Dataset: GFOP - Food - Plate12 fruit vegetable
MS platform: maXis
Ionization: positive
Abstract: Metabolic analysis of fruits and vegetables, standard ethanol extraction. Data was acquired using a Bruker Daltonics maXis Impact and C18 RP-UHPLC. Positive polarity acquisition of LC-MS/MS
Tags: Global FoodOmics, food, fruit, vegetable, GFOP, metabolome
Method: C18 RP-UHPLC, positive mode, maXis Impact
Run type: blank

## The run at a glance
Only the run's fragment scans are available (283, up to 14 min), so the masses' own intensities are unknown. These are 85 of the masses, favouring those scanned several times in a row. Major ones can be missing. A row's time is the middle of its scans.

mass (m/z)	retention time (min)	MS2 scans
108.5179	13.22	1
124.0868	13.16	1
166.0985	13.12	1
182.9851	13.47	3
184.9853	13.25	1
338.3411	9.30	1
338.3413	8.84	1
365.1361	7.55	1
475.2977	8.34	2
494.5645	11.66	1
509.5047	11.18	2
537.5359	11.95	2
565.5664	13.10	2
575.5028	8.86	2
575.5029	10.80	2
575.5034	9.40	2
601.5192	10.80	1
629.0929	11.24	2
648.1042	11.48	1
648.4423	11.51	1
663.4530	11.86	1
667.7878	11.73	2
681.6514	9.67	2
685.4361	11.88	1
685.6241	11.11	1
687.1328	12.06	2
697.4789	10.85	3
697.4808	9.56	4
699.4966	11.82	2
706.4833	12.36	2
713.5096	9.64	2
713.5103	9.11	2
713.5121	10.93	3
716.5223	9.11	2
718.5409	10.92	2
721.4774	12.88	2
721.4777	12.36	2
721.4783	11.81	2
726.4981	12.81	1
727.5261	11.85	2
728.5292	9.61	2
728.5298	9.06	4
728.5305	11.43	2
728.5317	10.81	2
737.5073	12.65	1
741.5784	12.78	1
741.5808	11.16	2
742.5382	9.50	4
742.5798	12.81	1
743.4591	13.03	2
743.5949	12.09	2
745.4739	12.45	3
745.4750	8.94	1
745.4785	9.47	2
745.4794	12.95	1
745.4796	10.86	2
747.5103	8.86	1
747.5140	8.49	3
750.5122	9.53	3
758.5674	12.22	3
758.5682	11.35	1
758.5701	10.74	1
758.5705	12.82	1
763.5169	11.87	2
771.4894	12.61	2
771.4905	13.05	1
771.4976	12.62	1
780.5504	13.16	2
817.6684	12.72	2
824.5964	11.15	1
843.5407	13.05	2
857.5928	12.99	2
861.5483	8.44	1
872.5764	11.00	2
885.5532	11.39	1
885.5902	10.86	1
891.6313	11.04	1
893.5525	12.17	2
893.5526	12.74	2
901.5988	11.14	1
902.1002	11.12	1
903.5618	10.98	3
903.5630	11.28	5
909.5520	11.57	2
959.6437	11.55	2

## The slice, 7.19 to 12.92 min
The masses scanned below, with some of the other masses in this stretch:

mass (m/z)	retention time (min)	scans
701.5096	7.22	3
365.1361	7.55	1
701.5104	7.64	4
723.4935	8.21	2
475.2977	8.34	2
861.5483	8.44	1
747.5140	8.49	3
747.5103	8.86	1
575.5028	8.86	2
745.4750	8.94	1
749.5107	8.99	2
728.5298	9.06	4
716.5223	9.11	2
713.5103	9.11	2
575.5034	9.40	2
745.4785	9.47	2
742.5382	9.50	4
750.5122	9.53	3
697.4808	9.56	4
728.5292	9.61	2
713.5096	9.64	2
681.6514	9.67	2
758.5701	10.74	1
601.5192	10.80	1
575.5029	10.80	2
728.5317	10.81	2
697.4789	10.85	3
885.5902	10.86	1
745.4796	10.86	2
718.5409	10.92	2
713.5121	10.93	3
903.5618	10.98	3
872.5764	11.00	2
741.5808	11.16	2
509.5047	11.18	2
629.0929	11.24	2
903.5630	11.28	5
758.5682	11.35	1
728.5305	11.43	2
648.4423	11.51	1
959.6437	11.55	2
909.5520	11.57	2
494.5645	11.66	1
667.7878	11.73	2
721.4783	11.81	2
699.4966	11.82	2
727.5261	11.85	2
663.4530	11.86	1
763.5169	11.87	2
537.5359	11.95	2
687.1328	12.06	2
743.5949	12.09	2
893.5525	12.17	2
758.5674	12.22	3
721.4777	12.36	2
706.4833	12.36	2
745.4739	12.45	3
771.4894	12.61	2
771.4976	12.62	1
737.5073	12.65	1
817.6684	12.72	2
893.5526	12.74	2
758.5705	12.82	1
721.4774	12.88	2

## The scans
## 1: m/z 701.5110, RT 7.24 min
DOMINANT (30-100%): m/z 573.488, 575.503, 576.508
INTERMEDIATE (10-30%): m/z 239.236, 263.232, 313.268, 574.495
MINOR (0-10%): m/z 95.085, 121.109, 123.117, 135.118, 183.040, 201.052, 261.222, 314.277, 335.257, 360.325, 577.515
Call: C39H74O8P+; most likely C39H73O8P as [M+H]+. No structure assigned. Class: Glycerophospholipids.
Fragment ions: 577.515 C37H69O4+; 575.503 C37H67O4+; 574.495 C37H66O4+•; 573.488 C37H65O4+; 335.257 C21H35O3+; 261.222 C18H29O+; 239.236 C16H31O+; 201.052 C5H14O6P+; 135.118 C10H15+; 123.117 C9H15+; 95.085 C7H11+

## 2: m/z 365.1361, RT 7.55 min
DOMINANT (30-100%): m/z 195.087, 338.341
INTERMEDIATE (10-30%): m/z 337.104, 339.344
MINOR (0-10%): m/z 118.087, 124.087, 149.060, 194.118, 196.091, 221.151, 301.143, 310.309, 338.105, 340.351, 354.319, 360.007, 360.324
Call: Precursor loses C2H4 to 337.104. Small ions: 118.087 C5H12NO2+.

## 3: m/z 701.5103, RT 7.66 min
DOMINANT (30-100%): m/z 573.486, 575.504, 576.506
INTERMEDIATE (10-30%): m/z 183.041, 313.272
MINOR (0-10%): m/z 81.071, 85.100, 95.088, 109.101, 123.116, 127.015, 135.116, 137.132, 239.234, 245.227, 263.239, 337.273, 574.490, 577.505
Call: C39H74O8P+; most likely C39H73O8P as [M+H]+. No structure assigned.
Fragment ions: 575.504 C37H67O4+; 573.486 C37H65O4+; 337.273 C21H37O3+; 313.272 C19H37O3+; 183.041 C5H12O5P+; 137.132 C10H17+; 135.116 C10H15+; 109.101 C8H13+

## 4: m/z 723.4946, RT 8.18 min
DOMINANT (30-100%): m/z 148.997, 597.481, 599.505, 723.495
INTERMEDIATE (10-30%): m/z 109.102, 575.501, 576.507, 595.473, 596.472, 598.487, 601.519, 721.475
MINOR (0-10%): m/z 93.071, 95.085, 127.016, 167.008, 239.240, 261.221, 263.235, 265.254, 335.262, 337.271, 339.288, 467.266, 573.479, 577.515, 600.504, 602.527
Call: [M+Na]+ of C39H73O8P; a weak lead is CCCCCC=CCC=CCCCCCCCC(=O)OCC(COP(=O)(O)OCC)OC(=O)CCCCCCCCCCCCCCC or something close to it. A better scan would help confirm this.
Fragment ions: 723.495 C39H73NaO8P+ precursor; 601.519 C37H70NaO4+; 337.271 C19H38NaO3+; 265.254 C18H33O+; 263.235 C16H32NaO+; 261.221 C18H29O+; 167.008 C2H9NaO5P+; 148.997 C2H7NaO4P+; 95.085 C7H11+

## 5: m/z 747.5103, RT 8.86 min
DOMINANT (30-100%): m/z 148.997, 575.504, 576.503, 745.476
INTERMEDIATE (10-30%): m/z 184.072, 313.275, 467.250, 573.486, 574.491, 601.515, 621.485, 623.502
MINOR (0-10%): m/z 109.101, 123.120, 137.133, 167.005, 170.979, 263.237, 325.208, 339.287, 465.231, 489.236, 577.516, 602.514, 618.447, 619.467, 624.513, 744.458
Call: Small ions: 137.133 C10H17+, 109.101 C8H13+.

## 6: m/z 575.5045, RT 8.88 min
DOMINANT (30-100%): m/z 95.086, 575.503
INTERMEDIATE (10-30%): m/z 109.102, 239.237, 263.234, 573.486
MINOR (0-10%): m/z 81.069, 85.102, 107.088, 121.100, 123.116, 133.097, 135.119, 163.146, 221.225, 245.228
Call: Best ion formula, uncertain: C37H67O4+.
Fragment ions: 575.503 C37H67O4+ precursor; 245.228 C18H29+; 239.237 C16H31O+; 221.225 C16H29+; 123.116 C9H15+; 109.102 C8H13+; 95.086 C7H11+; 81.069 C6H9+

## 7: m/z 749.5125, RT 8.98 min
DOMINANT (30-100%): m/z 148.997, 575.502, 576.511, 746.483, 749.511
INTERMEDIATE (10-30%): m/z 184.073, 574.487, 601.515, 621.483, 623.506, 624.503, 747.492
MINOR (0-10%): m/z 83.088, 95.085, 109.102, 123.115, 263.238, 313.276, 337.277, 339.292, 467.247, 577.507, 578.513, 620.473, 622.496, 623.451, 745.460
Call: Best ion formula, uncertain: C41H75NaO8P+. This ion alone may not settle the call.
Fragment ions: 749.511 C41H75NaO8P+ precursor; 263.238 C18H31O+; 148.997 C2H7NaO4P+; 95.085 C7H11+

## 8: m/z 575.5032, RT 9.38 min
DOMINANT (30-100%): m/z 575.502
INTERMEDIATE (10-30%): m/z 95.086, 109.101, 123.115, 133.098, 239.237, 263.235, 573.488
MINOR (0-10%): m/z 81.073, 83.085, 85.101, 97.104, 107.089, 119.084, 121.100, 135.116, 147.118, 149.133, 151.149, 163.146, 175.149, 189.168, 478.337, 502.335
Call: Best ion formula, uncertain: C37H67O4+.

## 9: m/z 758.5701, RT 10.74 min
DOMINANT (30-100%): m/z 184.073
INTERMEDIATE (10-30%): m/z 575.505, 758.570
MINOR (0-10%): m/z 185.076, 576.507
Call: Level 3: PC 34:2 | C42H80NO8P | [M+H]+.
Fragment ions: 758.570 C42H81NO8P+ precursor; 575.505 C37H67O4+; 184.073 C5H15NO4P+

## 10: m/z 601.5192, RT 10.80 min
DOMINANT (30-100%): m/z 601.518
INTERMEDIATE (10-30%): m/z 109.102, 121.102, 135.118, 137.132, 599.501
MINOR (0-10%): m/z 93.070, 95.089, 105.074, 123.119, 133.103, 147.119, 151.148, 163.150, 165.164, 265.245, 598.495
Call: Best ion formula, uncertain: C39H69O4+.

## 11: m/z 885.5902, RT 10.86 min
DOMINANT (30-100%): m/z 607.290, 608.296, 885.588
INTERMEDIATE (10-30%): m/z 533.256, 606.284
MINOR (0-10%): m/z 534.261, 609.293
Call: C56H77N4O5+; most likely C56H76N4O5 as [M+H]+. No structure assigned.
Structure candidates for C56H76N4O5 [M+H]+, most likely first: C=CC1=C(C)C2=NC1=CC1=NC(=CC3=C(C)C4=C(O)C(CC(=O)OC)C(=C5NC(=C2)C(C)C5CCC(=O)OCC=C(C)CCCC(C)CCCC(C)CCCC(C)C)C4=N3)C(CC)=C1C (0.50); not listed (0.50)
Fragment ions: 885.588 C56H77N4O5+ precursor; 607.290 C36H39N4O5+; 606.284 C36H38N4O5+•; 533.256 C33H33N4O3+

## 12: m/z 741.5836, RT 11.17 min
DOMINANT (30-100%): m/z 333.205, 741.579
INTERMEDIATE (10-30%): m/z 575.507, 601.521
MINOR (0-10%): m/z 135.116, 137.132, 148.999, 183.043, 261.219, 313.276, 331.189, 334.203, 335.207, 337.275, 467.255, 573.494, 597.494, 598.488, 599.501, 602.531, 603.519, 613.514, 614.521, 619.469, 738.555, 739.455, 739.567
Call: Small ions: 137.132 C10H17+, 135.116 C10H15+.

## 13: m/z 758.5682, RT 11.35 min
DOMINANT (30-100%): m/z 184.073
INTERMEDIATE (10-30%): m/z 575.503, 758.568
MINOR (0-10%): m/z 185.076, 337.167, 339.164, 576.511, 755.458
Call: Lipid: PC 34:2 (C42H80NO8P, [M+H]+).
Fragment ions: 758.568 C42H81NO8P+ precursor; 575.503 C37H67O4+; 184.073 C5H15NO4P+

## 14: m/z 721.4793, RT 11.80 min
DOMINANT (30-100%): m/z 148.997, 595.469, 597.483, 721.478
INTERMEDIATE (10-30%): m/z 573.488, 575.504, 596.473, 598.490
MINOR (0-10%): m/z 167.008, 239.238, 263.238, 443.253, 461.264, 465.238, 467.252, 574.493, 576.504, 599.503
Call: C39H71NaO8P+; most likely C39H71O8P as [M+Na]+. No structure assigned.
Fragment ions: 721.478 C39H71NaO8P+ precursor; 599.503 C37H68NaO4+; 597.483 C37H66NaO4+; 467.252 C23H41NaO6P+; 465.238 C23H39NaO6P+; 167.008 C2H9NaO5P+; 148.997 C2H7NaO4P+

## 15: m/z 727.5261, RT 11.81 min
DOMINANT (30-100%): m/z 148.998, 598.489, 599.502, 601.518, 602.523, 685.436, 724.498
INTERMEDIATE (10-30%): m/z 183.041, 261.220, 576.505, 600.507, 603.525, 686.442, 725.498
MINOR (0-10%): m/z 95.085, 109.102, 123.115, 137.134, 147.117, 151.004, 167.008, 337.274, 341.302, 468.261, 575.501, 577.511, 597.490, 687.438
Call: C41H76O8P+; most likely C41H75O8P as [M+H]+. No structure assigned.
Structure candidates for C41H75O8P [M+H]+, most likely first: CCC=CCC=CCC=CCCCCCCCC(=O)OC(COC(=O)CCCCCCCCCCCCCCCCC)COP(=O)(O)OCC (0.26); CCCCCC=CCC=CCCCCCCCCCC(=O)OC(COC(=O)CCCCCCCC=CCCCCCC)COP(=O)(O)OCC (0.08); not listed (0.66)
Fragment ions: 601.518 C39H69O4+; 599.502 C39H67O4+; 597.490 C39H65O4+; 575.501 C37H67O4+; 337.274 C21H37O3+; 261.220 C18H29O+; 183.041 C5H12O5P+; 147.117 C11H15+; 95.085 C7H11+

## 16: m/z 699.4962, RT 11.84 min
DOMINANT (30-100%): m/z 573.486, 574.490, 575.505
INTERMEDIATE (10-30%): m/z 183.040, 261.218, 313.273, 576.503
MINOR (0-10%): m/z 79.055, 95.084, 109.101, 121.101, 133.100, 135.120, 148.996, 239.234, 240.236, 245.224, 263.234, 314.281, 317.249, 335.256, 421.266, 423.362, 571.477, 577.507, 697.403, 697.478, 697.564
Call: Comes out with scan 14, and the two masses fit one molecule, C39H71O8P, as [M+Na]+ there and [M+H]+ here. That would make the ion C39H72O8P+.
Fragment ions: 575.505 C37H67O4+; 573.486 C37H65O4+; 335.256 C21H35O3+; 317.249 C21H33O2+; 313.273 C19H37O3+; 133.100 C10H13+; 121.101 C9H13+; 109.101 C8H13+

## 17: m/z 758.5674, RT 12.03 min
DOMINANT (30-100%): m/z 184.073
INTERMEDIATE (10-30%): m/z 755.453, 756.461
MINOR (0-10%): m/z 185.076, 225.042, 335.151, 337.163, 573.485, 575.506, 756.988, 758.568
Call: phosphatidylcholine; PC 34:2; C42H80NO8P; [M+H]+.
Fragment ions: 758.568 C42H81NO8P+ precursor; 573.485 C37H65O4+; 184.073 C5H15NO4P+

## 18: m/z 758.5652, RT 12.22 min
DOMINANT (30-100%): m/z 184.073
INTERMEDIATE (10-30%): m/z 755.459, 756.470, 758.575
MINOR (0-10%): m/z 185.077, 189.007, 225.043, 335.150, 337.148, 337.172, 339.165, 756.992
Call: phosphatidylcholine; PC 34:2; C42H80NO8P; [M+H]+.
Fragment ions: 758.575 C42H81NO8P+ precursor; 184.073 C5H15NO4P+

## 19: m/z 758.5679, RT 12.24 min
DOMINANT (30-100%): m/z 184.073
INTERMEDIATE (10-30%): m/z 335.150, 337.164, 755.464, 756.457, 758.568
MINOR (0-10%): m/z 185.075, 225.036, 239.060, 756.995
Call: Level 3: PC 34:2 | C42H80NO8P | [M+H]+.
Fragment ions: 758.568 C42H81NO8P+ precursor; 184.073 C5H15NO4P+

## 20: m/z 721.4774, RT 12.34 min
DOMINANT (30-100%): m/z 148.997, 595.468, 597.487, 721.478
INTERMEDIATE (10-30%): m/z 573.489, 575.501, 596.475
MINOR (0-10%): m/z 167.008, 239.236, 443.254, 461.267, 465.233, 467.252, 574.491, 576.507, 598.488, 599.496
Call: C39H71NaO8P+; most likely C39H71O8P as [M+Na]+. No structure assigned. Class: Glycerophospholipids.
Fragment ions: 721.478 C39H71NaO8P+ precursor; 597.487 C37H66NaO4+; 573.489 C37H65O4+; 467.252 C23H41NaO6P+; 239.236 C16H31O+; 167.008 C2H9NaO5P+; 148.997 C2H7NaO4P+

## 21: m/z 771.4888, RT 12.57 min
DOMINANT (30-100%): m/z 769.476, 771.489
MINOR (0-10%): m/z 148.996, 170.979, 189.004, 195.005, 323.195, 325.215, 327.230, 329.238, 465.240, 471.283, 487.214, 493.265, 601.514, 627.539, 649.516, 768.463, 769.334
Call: Best ion formula, uncertain: C43H73NaO8P+.

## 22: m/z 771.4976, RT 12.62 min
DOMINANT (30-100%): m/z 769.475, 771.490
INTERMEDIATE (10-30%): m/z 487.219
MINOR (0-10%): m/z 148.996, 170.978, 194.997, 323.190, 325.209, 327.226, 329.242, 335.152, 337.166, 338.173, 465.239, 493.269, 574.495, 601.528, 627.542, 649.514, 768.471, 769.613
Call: Best ion formula, uncertain: C43H73NaO8P+.

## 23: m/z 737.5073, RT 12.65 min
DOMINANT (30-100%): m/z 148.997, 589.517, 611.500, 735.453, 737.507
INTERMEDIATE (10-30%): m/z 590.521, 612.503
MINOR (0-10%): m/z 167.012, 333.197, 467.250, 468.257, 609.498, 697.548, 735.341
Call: [M+Na]+ of C40H75O8P; a weak lead is CCCCCC=CCC=CCCCCCCCCCCCC(=O)OC(COC(=O)CCCCCCCCCCCC)COP(=O)(O)OCC or something close to it.
Fragment ions: 737.507 C40H75NaO8P+ precursor; 467.250 C23H41NaO6P+; 148.997 C2H7NaO4P+

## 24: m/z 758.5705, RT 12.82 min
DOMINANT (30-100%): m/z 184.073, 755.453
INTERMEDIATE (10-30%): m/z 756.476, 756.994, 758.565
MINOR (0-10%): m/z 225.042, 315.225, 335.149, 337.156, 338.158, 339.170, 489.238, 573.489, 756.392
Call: Lipid: PC 34:2 (C42H80NO8P, [M+H]+).
Fragment ions: 758.565 C42H81NO8P+ precursor; 573.489 C37H65O4+; 339.170 C18H28O4P+; 337.156 C18H26O4P+; 184.073 C5H15NO4P+

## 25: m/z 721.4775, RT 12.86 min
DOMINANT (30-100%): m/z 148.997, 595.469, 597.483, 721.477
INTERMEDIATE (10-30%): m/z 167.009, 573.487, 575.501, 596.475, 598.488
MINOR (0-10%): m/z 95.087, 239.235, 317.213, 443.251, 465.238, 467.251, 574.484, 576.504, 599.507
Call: C39H71NaO8P+; most likely C39H71O8P as [M+Na]+. No structure assigned.
Fragment ions: 721.477 C39H71NaO8P+ precursor; 597.483 C37H66NaO4+; 467.251 C23H41NaO6P+; 465.238 C23H39NaO6P+; 443.251 C21H41NaO6P+; 239.235 C16H31O+; 148.997 C2H7NaO4P+

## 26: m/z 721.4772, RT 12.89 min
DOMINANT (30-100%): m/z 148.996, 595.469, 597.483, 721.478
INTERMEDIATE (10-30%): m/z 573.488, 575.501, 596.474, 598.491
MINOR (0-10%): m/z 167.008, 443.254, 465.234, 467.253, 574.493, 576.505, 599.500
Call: C39H71NaO8P+; most likely C39H71O8P as [M+Na]+. No structure assigned. Class: Glycerophospholipids.
Fragment ions: 721.478 C39H71NaO8P+ precursor; 598.491 C37H67NaO4+•; 597.483 C37H66NaO4+; 465.234 C23H39NaO6P+; 167.008 C2H9NaO5P+; 148.996 C2H7NaO4P+

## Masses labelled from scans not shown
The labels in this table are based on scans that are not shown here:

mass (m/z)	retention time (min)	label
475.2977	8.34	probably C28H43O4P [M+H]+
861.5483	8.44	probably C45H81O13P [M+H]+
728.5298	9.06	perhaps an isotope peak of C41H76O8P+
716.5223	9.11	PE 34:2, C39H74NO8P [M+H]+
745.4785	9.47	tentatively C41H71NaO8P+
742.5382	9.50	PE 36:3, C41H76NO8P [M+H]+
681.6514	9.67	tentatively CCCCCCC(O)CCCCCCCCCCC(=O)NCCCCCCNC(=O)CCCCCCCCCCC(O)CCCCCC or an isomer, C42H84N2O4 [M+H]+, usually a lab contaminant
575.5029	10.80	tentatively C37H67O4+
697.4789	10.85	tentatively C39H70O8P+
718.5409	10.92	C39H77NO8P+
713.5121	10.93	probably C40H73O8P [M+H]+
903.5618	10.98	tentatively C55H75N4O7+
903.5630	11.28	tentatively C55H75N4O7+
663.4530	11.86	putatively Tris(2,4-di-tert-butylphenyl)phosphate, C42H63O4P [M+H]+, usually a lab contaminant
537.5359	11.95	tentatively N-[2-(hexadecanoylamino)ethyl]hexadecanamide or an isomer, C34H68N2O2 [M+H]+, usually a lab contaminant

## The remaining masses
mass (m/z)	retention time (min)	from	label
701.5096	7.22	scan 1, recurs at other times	probably C39H73O8P [M+H]+ (perhaps background, or a peak's tail)
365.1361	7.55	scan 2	unassigned
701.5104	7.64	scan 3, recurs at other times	probably C39H73O8P [M+H]+ (perhaps background, or a peak's tail)
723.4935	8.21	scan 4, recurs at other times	tentatively CCCCCC=CCC=CCCCCCCCC(=O)OCC(COP(=O)(O)OCC)OC(=O)CCCCCCCCCCCCCCC or an isomer, C39H73O8P [M+Na]+ (perhaps background, or a peak's tail)
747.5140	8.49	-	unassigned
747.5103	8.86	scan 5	unassigned
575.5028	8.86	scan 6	tentatively C37H67O4+
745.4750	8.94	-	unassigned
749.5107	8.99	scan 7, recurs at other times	tentatively C41H75NaO8P+ (perhaps background, or a peak's tail)
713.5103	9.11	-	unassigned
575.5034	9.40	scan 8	tentatively C37H67O4+
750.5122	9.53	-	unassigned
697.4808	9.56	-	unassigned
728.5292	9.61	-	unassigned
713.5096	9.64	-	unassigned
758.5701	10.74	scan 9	PC 34:2, C42H80NO8P [M+H]+
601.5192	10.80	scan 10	tentatively C39H69O4+
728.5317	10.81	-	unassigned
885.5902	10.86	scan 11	probably C56H76N4O5 [M+H]+
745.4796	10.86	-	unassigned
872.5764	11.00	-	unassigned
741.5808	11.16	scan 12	unassigned
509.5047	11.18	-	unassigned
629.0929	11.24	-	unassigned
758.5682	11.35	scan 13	PC 34:2, C42H80NO8P [M+H]+
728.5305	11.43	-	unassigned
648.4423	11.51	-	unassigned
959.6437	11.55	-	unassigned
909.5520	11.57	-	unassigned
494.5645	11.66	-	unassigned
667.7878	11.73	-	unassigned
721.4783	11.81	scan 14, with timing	probably [M+Na]+ of the molecule that gives 699.4966 (C39H71O8P)
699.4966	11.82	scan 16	probably C39H71O8P [M+H]+
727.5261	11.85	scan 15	probably C41H75O8P [M+H]+
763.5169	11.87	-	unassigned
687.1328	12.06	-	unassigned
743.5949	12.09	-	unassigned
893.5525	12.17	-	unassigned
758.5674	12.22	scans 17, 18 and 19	PC 34:2, C42H80NO8P [M+H]+
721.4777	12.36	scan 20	probably C39H71O8P [M+Na]+
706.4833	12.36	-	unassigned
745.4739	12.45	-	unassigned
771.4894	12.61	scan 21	tentatively C43H73NaO8P+
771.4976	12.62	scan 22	tentatively C43H73NaO8P+
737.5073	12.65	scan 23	tentatively CCCCCC=CCC=CCCCCCCCCCCCC(=O)OC(COC(=O)CCCCCCCCCCCC)COP(=O)(O)OCC or an isomer, C40H75O8P [M+Na]+
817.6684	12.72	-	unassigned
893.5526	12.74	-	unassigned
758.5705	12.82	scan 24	PC 34:2, C42H80NO8P [M+H]+
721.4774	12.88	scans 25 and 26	probably C39H71O8P [M+Na]+

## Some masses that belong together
- At 11.82 min, 2 masses probably come from one molecule, C39H71O8P: 699.4966 [M+H]+ and 721.4783 [M+Na]+.